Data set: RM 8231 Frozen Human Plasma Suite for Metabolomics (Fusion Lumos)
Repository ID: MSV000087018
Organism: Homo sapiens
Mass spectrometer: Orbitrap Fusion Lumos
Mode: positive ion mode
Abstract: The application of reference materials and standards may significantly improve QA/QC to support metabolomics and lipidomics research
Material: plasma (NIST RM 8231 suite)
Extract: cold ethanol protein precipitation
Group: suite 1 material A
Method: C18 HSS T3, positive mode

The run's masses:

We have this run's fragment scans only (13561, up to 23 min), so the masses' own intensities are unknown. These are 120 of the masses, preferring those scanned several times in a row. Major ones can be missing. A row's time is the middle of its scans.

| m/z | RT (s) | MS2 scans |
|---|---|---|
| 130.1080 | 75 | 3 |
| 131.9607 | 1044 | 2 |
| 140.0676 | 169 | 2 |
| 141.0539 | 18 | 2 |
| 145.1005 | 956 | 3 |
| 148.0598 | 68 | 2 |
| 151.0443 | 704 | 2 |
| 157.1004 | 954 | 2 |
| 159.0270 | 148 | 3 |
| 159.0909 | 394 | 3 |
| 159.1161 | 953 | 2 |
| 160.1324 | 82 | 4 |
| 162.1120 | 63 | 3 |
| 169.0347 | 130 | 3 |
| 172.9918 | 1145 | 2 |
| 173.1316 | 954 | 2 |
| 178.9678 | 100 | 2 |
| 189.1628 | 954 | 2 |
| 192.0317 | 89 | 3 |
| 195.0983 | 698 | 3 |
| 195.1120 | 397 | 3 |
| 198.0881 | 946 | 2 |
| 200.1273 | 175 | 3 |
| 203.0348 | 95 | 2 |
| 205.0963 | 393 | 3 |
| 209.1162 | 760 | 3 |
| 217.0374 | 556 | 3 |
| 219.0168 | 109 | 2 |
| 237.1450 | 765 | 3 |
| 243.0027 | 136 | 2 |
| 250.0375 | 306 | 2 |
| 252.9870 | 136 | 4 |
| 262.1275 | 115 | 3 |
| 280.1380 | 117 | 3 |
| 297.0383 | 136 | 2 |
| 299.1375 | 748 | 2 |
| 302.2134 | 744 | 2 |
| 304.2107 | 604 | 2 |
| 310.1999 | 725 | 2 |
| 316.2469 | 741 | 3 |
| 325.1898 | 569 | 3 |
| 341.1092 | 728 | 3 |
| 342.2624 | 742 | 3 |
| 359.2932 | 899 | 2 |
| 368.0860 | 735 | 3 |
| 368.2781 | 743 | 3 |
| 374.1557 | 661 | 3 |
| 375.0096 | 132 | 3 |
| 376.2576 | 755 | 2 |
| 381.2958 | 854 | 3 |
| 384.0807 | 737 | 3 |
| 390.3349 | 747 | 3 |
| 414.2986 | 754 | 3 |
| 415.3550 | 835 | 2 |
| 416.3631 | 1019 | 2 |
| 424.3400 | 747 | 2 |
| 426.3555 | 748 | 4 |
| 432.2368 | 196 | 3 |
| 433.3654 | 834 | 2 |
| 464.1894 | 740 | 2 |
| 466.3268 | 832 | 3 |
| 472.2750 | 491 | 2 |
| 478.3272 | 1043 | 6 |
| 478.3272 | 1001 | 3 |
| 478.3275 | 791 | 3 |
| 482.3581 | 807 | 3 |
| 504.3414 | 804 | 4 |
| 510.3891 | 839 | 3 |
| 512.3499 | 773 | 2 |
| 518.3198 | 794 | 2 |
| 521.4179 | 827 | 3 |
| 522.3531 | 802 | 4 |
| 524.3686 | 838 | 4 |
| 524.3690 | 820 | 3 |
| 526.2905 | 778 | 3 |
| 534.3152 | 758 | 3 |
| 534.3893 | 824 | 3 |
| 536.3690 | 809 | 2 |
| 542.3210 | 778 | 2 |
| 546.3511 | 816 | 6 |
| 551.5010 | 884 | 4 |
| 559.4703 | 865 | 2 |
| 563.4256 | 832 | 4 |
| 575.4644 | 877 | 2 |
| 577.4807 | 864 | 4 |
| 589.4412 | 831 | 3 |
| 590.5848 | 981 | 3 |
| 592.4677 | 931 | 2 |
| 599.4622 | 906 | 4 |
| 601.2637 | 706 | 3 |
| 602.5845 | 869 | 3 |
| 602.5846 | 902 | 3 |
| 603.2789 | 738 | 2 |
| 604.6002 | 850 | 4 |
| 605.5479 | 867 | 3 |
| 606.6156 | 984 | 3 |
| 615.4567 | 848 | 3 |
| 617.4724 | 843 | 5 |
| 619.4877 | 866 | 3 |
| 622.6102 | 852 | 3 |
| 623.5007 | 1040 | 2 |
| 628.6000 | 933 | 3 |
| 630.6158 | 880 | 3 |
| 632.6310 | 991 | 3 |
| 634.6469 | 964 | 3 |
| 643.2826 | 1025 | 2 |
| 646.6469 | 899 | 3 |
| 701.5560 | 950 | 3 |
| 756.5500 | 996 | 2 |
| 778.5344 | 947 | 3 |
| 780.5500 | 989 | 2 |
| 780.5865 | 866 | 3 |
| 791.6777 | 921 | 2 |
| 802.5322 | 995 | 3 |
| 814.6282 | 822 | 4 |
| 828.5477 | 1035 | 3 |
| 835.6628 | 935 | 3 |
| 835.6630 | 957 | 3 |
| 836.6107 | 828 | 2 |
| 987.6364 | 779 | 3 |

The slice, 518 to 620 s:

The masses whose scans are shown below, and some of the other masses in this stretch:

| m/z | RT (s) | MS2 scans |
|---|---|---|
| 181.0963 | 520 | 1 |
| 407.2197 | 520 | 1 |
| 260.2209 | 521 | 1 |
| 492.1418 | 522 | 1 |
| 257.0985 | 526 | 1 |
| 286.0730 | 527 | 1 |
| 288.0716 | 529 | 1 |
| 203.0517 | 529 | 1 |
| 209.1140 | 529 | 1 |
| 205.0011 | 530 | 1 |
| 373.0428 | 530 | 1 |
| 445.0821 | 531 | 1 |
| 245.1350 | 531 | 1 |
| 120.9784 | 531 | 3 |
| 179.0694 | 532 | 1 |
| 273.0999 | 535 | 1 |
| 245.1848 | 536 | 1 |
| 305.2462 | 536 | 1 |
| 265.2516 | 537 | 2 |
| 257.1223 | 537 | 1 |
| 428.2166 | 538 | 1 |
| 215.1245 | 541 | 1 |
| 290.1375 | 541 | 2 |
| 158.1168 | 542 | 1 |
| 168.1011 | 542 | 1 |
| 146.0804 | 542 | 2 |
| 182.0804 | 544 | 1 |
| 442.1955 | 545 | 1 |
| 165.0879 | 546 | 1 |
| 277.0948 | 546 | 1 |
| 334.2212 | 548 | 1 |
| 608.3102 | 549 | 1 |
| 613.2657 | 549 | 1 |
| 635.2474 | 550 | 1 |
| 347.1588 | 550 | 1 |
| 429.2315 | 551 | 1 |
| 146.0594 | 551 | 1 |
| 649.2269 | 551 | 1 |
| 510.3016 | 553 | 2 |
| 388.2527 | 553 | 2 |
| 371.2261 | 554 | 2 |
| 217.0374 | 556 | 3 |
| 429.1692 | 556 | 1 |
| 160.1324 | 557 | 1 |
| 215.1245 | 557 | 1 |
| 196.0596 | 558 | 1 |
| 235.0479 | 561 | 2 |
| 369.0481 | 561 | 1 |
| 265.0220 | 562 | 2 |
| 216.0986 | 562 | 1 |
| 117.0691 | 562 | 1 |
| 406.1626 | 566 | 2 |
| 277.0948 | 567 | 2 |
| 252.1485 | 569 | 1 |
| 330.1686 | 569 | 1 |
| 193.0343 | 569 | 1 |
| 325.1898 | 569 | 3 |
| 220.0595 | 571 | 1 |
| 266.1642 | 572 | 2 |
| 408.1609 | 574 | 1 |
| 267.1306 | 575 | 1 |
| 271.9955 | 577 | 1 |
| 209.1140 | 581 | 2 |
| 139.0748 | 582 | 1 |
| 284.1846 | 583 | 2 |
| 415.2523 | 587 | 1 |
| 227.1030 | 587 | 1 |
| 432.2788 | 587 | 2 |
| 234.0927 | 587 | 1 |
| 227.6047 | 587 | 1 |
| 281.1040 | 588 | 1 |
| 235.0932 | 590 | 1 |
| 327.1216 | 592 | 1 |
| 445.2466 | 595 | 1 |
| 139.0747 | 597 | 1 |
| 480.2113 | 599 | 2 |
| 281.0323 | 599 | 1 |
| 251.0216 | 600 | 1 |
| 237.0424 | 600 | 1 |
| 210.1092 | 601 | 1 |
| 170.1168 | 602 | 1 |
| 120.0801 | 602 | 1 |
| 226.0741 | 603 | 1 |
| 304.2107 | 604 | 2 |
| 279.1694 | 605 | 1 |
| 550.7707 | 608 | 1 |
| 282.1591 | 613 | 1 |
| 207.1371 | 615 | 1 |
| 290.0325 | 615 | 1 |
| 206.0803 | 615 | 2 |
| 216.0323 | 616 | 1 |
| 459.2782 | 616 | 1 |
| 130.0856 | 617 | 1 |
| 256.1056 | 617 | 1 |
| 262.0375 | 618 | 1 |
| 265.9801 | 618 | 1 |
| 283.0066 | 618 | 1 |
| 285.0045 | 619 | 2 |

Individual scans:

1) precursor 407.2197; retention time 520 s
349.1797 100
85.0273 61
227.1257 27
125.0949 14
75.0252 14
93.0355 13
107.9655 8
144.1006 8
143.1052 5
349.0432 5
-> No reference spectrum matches. Formula: undetermined. Low-mass fragments fit 144.1006 C7H14NO2+, 125.0949 C8H13O+, 85.0273 C4H5O2+.

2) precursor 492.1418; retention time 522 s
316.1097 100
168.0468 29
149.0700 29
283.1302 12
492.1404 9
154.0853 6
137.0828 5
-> Ion formula probably C22H26N3O8S+.
Peaks:
  492.1404 C22H26N3O8S+ precursor
  316.1097 C16H18N3O2S+
  168.0468 C8H10NOS+
  154.0853 C8H12NO2+
  149.0700 C8H9N2O+
Ranked candidates for C22H25N3O8S [M+H]+:
  COc1ccc2nc(SCc3ncc(C)c(OC4OC(C(=O)O)C(O)C(O)C4O)c3C)[nH]c2c1 (in silico) (10%)
  other (90%)

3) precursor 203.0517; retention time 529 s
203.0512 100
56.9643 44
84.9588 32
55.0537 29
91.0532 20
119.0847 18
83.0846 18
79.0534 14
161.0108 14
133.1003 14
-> Ion formula probably C6H12NaO6+. This spectrum alone may not be enough to confirm it.

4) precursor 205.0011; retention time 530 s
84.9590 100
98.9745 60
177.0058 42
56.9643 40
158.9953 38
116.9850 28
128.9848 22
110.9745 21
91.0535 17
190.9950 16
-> Probably not a sample metabolite as such: calcium adduct ion, CaC5H9O6+.

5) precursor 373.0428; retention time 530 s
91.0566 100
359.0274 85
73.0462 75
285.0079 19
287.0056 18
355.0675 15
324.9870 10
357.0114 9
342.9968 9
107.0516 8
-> Reads as siloxane background ion.

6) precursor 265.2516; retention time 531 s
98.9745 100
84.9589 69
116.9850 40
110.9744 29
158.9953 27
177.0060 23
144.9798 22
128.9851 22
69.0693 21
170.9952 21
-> Ion formula C18H33O+; adduct and structure open. Much of the strong signal is not assigned to this ion.

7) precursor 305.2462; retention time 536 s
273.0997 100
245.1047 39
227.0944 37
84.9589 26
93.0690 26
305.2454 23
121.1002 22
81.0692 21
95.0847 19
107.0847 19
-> Ion formula C20H33O2+; adduct and structure open. Much of the strong signal is not assigned to this ion.

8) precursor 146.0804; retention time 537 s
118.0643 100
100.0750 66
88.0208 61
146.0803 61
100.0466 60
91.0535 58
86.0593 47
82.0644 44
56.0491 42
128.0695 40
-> Ion formula probably C6H12NO3+.
Peaks:
  146.0803 C6H12NO3+ precursor
  128.0695 C6H10NO2+ (H2O lost)
  100.0750 C5H10NO+ (CH2O2 lost)
  86.0593 C4H8NO+ (C2H4O2 lost)
  82.0644 C5H8N+ (CH2O2 + H2O lost)
  56.0491 C3H6N+ (C3H6O3 lost)

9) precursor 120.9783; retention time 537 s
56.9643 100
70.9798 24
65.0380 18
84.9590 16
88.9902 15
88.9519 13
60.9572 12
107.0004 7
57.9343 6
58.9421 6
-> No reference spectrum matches. Formula: undetermined. Mass differences fit CH4O to 88.9519, C2H4O2 to 60.9572.

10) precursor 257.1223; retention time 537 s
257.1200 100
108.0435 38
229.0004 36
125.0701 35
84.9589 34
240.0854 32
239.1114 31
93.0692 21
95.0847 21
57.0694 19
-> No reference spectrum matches. Formula: undetermined. Mass differences fit H2O to 239.1114. Low-mass fragments fit 125.0701 C6H9N2O+, 108.0435 C6H6NO+, 57.0694 C4H9+.

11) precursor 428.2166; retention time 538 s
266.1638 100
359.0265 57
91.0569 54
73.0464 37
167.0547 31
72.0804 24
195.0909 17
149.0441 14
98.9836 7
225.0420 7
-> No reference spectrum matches. Formula: undetermined. Mass differences fit C6H10O5 to 266.1638. Low-mass fragments fit 72.0804 C4H10N+.

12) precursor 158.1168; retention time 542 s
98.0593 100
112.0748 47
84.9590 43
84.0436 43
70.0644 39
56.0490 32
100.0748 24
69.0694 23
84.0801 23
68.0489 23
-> C8H16NO2+; most likely C8H15NO2 as [M+H]+. No structure assigned.
Peaks:
  112.0748 C6H10NO+ (C2H6O lost)
  100.0748 C5H10NO+ (C3H6O lost)
  98.0593 C5H8NO+ (C3H8O lost)
  84.0801 C5H10N+ (C3H6O2 lost)
  84.0436 C4H6NO+ (C4H10O lost)
  70.0644 C4H8N+ (C4H8O2 lost)
  69.0694 C5H9+ (C3H7NO2 lost)
  68.0489 C4H6N+ (C4H10O2 lost)
  56.0490 C3H6N+

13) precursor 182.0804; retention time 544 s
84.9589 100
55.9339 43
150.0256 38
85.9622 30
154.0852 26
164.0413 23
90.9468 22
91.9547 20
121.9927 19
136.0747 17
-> Ion formula probably C9H12NO3+. This ion alone may not settle the call. Much of the strong signal is not assigned to this ion.

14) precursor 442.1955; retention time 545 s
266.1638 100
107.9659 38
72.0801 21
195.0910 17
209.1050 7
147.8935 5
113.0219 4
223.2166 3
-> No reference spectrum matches. Formula: undetermined. Mass differences fit C6H8O6 to 266.1638. Low-mass fragments fit 72.0801 C4H10N+.

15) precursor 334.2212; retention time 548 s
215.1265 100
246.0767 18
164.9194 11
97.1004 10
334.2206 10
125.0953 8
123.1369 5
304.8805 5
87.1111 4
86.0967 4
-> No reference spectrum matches. Ranked ion formulas (unconfirmed): C16H32NO6+ 0.45. Low-mass fragments fit 125.0953 C8H13O+, 97.1004 C7H13+.

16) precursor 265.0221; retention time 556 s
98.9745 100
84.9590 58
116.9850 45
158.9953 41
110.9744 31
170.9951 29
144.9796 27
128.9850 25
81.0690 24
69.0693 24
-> Probably not a sample metabolite as such: calcium adduct ion, CaC7H13O8+. A better scan would help confirm this.

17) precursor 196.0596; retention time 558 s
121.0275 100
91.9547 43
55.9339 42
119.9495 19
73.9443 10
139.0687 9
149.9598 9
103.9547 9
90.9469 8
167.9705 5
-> Ion formula C9H10NO4+; adduct and structure open. Much of the strong signal is not assigned to this ion.

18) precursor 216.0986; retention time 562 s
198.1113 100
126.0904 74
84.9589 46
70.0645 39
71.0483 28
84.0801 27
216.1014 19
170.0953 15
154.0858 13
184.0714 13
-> Ion formula probably C11H15NNaO2+. This ion alone may not settle the call.
Peaks:
  184.0714 C10H11NNaO+ (CH4O lost)
  154.0858 C8H12NO2+ (C3H3Na lost)
  126.0904 C7H12NO+ (C4H3NaO lost)
  84.0801 C5H10N+
  71.0483 C4H7O+
  70.0645 C4H8N+

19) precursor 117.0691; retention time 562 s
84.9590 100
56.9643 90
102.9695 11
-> Ion formula probably C9H9+. This spectrum alone may not be enough to confirm it. Much of the strong signal is not assigned to this ion.

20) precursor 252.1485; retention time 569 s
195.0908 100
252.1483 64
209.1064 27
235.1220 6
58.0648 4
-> Tentatively N-demethylmirtazapine, c1ccc2c(c1)Cc1cccnc1N1CCNCC21 (C16H17N3, [M+H]+).
Peaks:
  252.1483 C16H18N3+ precursor
  235.1220 C16H15N2+ (NH3 lost)
  209.1064 C14H13N2+ (C2H5N lost)
  195.0908 C13H11N2+ (C3H7N lost)
  58.0648 C3H8N+
Ranked candidates for C16H17N3 [M+H]+:
  N-demethylmirtazapine, c1ccc2c(c1)Cc1cccnc1N1CCNCC21 (67%)
  Cc1cc2c3ccccc3nc-2c2n1C(C)NCC2 (9%)
  other (24%)

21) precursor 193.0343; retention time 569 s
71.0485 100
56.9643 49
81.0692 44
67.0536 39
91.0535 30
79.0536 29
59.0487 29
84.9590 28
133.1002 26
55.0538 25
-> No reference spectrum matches. Formula: undetermined. Low-mass fragments fit 59.0487 C3H7O+.

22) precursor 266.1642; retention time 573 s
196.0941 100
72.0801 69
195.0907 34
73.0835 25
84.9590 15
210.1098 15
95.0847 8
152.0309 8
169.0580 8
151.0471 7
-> Ion formula probably C17H20N3+. Much of the strong signal is not assigned to this ion.

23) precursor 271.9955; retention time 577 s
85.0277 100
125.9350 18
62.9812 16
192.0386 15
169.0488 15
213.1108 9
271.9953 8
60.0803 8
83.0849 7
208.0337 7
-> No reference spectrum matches. Formula: undetermined. Mass differences fit SO3 to 192.0386. Low-mass fragments fit 85.0277 C4H5O2+, 60.0803 C3H10N+. Commonly read as 85.0277 (the acylcarnitine marker), though other structures fit.

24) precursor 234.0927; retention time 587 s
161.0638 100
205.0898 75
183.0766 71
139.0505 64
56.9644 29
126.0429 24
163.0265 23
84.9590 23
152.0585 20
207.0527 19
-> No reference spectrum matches. Formula: undetermined.

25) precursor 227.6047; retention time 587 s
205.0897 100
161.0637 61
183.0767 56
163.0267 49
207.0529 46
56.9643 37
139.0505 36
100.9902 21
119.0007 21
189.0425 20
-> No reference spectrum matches. Formula: undetermined.

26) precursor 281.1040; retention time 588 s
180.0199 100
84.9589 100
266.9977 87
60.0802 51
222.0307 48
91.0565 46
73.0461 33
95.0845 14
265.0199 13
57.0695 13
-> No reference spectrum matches. Formula: undetermined. Mass differences fit C3H9N to 222.0307. Low-mass fragments fit 95.0845 C7H11+, 60.0802 C3H10N+, 57.0695 C4H9+.

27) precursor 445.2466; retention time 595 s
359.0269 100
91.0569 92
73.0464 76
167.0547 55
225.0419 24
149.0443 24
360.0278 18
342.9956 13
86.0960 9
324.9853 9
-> Reads as siloxane background ion.

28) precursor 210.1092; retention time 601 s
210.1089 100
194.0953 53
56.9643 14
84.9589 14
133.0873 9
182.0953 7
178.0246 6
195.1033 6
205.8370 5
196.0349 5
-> Ion formula C9H17NNaO3+; adduct and structure open. This ion alone may not settle the call.

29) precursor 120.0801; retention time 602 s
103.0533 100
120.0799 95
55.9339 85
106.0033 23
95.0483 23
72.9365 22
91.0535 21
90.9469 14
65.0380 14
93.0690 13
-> Ion formula C8H10N+; adduct and structure open.

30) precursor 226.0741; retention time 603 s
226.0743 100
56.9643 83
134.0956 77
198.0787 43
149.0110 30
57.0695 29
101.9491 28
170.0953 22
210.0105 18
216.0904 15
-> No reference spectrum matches. Formula: undetermined. Mass differences fit CO to 198.0787. Low-mass fragments fit 134.0956 C9H12N+, 57.0695 C4H9+.

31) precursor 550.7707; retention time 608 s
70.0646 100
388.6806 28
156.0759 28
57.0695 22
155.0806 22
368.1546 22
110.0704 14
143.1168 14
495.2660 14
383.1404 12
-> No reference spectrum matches. Formula: undetermined. Low-mass fragments fit 156.0759 C6H10N3O2+, 155.0806 C7H11N2O2+, 143.1168 C7H15N2O+, 110.0704 C5H8N3+, 70.0646 C4H8N+, 57.0695 C4H9+. Commonly read as 70.0646 (proline immonium), though other structures fit.

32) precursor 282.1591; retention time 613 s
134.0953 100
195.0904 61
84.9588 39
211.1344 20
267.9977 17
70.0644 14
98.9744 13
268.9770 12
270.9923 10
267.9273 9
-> Tentatively Mirtazapine-N-oxide, C[N+]1([O-])CCN2c3ncccc3Cc3ccccc3C2C1 (C17H19N3O, [M+H]+).
Peaks:
  211.1344 C15H17N+•
  195.0904 C13H11N2+ (C4H9NO lost)
  134.0953 C9H12N+
  70.0644 C4H8N+
Ranked candidates for C17H19N3O [M+H]+:
  Mirtazapine-N-oxide, C[N+]1([O-])CCN2c3ncccc3Cc3ccccc3C2C1 (61%)
  other (39%)

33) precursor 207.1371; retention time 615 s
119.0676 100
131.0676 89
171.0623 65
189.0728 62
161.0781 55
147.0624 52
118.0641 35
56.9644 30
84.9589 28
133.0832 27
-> Ion formula probably C13H19O2+. This spectrum alone may not be enough to confirm it. Much of the strong signal is not assigned to this ion.

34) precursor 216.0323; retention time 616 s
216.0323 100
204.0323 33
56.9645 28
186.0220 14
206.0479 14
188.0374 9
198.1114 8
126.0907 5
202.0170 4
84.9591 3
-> Probably not a sample metabolite as such: calcium adduct ion, CaC10H10NO2+.

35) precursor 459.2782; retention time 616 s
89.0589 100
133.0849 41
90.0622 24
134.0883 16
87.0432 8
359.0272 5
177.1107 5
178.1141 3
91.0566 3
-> [M+H]+ of C20H42O11, probably decaethylene glycol, OCCOCCOCCOCCOCCOCCOCCOCCOCCOCCO.
Peaks:
  177.1107 C8H17O4+ (piece *CCOCCOCCOCCO)
  133.0849 C6H13O3+ (piece *CCOCCOCCO)
  89.0589 C4H9O2+ (piece *CCOCCO)
  87.0432 C4H7O2+
Ranked candidates for C20H42O11 [M+H]+:
  decaethylene glycol, OCCOCCOCCOCCOCCOCCOCCOCCOCCOCCO (85%)
  other (15%)

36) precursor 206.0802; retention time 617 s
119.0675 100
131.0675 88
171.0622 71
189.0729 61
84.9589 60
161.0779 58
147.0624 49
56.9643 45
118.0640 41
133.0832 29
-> C11H12NO3+; most likely C11H11NO3 as [M+H]+. No structure assigned. Much of the strong signal is not assigned to this ion.

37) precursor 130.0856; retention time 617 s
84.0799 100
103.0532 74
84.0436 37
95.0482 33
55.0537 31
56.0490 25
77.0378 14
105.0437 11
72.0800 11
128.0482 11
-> C6H12NO2+; most likely C6H11NO2 as [M+H]+. No structure assigned.
Peaks:
  95.0482 C6H7O+ (H2O + NH3 lost)
  84.0799 C5H10N+ (CH2O2 lost)
  84.0436 C4H6NO+ (C2H6O lost)
  77.0378 C6H5+ (2 H2O + NH3 lost)
  72.0800 C4H10N+ (C2H2O2 lost)
  56.0490 C3H6N+ (C3H6O2 lost)
  55.0537 C4H7+ (C2H5NO2 lost)

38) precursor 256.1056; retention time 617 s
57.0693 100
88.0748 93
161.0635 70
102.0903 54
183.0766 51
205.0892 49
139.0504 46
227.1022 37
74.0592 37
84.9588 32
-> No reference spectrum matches. Formula: undetermined. Low-mass fragments fit 102.0903 C5H12NO+, 88.0748 C4H10NO+, 74.0592 C3H8NO+, 57.0693 C4H9+.

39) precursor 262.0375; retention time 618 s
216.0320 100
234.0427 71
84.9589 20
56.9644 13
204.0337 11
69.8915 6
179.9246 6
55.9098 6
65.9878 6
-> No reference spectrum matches. Ranked ion formulas (unconfirmed): C11H14Cl2NO2+ 0.14. Mass differences fit CO to 234.0427, CH2O2 to 216.0320.

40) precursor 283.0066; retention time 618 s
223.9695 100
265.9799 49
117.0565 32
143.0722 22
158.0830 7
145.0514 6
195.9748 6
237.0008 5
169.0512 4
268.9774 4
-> [M+H]+ of C11H11BrN2O2; a weak lead is 5-Bromo-tryptophan, NC(Cc1c[nH]c2ccc(Br)cc12)C(=O)O or something close to it. Class: Indoles and derivatives.
Peaks:
  265.9799 C11H9BrNO2+ (NH3 lost)
  237.0008 C10H10BrN2+ (CH2O2 lost)
  223.9695 C9H7BrNO+ (C2H5NO lost)
  195.9748 C8H7BrN+ (C3H5NO2 lost)
  143.0722 C10H9N+•
  117.0565 C8H7N+•
Ranked candidates for C11H11BrN2O2 [M+H]+:
  5-Bromo-tryptophan, NC(Cc1c[nH]c2ccc(Br)cc12)C(=O)O (22%)
  2-amino-3-(6-bromo-1H-indol-3-yl)propanoic acid, NC(Cc1c[nH]c2cc(Br)ccc12)C(=O)O (18%)
  other (60%)

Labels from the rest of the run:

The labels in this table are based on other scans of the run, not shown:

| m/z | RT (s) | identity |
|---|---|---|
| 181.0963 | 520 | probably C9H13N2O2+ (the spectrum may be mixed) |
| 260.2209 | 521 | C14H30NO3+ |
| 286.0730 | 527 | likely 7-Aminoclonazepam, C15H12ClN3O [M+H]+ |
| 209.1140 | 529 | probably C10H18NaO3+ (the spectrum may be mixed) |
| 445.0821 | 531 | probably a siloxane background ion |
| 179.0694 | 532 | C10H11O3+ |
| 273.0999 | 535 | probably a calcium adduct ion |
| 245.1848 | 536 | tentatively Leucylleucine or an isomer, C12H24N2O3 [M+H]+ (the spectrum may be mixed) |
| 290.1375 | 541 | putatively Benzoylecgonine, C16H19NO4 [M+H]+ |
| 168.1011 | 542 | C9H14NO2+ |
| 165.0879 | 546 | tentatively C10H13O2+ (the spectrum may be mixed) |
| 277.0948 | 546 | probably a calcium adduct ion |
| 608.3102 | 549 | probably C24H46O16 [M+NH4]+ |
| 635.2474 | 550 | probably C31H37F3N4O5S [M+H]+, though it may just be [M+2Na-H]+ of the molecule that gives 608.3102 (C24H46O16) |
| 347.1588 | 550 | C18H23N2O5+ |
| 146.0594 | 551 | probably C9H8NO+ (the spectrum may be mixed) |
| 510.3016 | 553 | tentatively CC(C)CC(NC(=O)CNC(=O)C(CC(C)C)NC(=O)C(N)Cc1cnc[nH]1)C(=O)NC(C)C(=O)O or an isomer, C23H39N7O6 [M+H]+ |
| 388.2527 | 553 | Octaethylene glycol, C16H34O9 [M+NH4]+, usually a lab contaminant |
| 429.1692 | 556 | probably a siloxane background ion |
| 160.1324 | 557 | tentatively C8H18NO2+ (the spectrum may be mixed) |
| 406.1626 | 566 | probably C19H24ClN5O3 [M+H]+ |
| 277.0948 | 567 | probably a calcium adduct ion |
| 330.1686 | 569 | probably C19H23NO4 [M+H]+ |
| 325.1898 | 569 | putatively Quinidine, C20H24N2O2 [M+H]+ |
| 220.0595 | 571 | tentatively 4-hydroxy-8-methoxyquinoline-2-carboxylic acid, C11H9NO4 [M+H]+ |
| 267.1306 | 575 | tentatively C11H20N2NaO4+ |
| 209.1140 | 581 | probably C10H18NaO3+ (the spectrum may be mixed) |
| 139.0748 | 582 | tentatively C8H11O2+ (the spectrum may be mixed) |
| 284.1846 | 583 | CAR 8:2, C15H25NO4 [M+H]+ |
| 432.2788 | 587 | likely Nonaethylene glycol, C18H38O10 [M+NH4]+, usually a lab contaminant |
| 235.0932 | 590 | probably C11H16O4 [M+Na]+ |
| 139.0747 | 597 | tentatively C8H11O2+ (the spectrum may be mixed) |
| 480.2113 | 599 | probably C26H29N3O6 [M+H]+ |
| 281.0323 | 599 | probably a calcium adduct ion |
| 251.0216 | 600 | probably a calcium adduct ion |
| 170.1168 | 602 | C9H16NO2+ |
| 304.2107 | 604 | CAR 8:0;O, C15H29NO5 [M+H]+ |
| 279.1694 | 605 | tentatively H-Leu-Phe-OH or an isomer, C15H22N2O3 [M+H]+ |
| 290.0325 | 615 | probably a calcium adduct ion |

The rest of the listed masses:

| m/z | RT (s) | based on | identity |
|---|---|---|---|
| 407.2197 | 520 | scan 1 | unlabelled |
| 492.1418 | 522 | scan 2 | tentatively C22H26N3O8S+ |
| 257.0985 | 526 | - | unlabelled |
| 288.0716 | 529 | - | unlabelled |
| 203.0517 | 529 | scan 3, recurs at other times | tentatively C6H12NaO6+ (perhaps background, or a peak's tail) |
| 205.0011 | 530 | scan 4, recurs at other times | probably a calcium adduct ion (perhaps background, or a peak's tail) |
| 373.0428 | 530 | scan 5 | probably a siloxane background ion |
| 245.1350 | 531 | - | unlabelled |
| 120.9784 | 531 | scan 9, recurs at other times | unlabelled (perhaps background, or a peak's tail) |
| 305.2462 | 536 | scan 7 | probably C20H33O2+ (the spectrum may be mixed) |
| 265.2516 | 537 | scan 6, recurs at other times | probably C18H33O+ (the spectrum may be mixed) (perhaps background, or a peak's tail) |
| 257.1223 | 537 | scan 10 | unlabelled |
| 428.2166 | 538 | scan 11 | unlabelled |
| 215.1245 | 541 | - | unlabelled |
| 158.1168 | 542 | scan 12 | probably C8H15NO2 [M+H]+ |
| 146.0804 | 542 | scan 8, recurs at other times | tentatively C6H12NO3+ (perhaps background, or a peak's tail) |
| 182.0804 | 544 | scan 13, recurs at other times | tentatively C9H12NO3+ (the spectrum may be mixed) (perhaps background, or a peak's tail) |
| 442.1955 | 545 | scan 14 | unlabelled |
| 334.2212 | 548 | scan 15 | unlabelled |
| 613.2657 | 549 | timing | probably [M+Na]+ of the molecule that gives 608.3102 (C24H46O16) |
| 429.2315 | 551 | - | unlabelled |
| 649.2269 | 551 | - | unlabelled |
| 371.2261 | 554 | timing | probably [M+H]+ of the molecule that gives 388.2527 (Octaethylene glycol), usually a lab contaminant |
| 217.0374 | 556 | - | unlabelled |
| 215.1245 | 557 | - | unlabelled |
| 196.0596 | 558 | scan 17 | probably C9H10NO4+ (the spectrum may be mixed) |
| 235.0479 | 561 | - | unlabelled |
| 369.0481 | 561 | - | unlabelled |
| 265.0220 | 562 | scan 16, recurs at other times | probably a calcium adduct ion (perhaps background, or a peak's tail) |
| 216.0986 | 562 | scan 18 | tentatively C11H15NNaO2+ |
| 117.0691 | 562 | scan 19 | tentatively C9H9+ (the spectrum may be mixed) |
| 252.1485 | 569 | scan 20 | tentatively N-demethylmirtazapine, C16H17N3 [M+H]+ |
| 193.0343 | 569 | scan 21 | unlabelled |
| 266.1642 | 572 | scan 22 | tentatively C17H20N3+ (the spectrum may be mixed) |
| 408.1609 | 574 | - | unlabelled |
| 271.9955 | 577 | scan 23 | unlabelled |
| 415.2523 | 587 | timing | probably [M+H]+ of the molecule that gives 432.2788 (likely Nonaethylene glycol), usually a lab contaminant |
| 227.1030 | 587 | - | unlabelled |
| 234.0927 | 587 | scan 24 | unlabelled |
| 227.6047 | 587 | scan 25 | unlabelled |
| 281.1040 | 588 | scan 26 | unlabelled |
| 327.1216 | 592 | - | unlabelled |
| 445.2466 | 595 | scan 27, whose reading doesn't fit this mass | unlabelled |
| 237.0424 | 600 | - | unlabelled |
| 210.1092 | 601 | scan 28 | probably C9H17NNaO3+ |
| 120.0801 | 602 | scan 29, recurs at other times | probably C8H10N+ (perhaps background, or a peak's tail) |
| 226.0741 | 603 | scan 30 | unlabelled |
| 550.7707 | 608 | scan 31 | unlabelled |
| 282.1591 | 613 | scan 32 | tentatively Mirtazapine-N-oxide, C17H19N3O [M+H]+ |
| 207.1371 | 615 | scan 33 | tentatively C13H19O2+ (the spectrum may be mixed) |
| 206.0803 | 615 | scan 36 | probably C11H11NO3 [M+H]+ (the spectrum may be mixed) |
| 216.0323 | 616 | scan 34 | probably a calcium adduct ion |
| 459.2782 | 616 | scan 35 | likely decaethylene glycol, C20H42O11 [M+H]+, usually a lab contaminant |
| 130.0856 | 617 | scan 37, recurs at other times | probably C6H11NO2 [M+H]+ (perhaps background, or a peak's tail) |
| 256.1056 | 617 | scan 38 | unlabelled |
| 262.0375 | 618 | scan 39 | unlabelled |
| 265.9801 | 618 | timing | probably [M+H-NH3]+ of the molecule that gives 283.0066 (tentatively 5-Bromo-tryptophan or an isomer) |
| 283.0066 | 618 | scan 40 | tentatively 5-Bromo-tryptophan or an isomer, C11H11BrN2O2 [M+H]+ |
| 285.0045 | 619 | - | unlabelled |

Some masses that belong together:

- At 549 s, 2 masses probably come from one molecule, C24H46O16: 608.3102 [M+NH4]+ and 613.2657 [M+Na]+.
- At 553 s, 2 masses probably come from one molecule, Octaethylene glycol (C16H34O9), usually a lab contaminant: 388.2527 [M+NH4]+ and 371.2261 [M+H]+.
- At 587 s, 2 masses probably come from one molecule, likely Nonaethylene glycol (C18H38O10), usually a lab contaminant: 432.2788 [M+NH4]+ and 415.2523 [M+H]+.
- At 618 s, 2 masses probably come from one molecule, tentatively 5-Bromo-tryptophan or an isomer (C11H11BrN2O2): 283.0066 [M+H]+ and 265.9801 [M+H-NH3]+.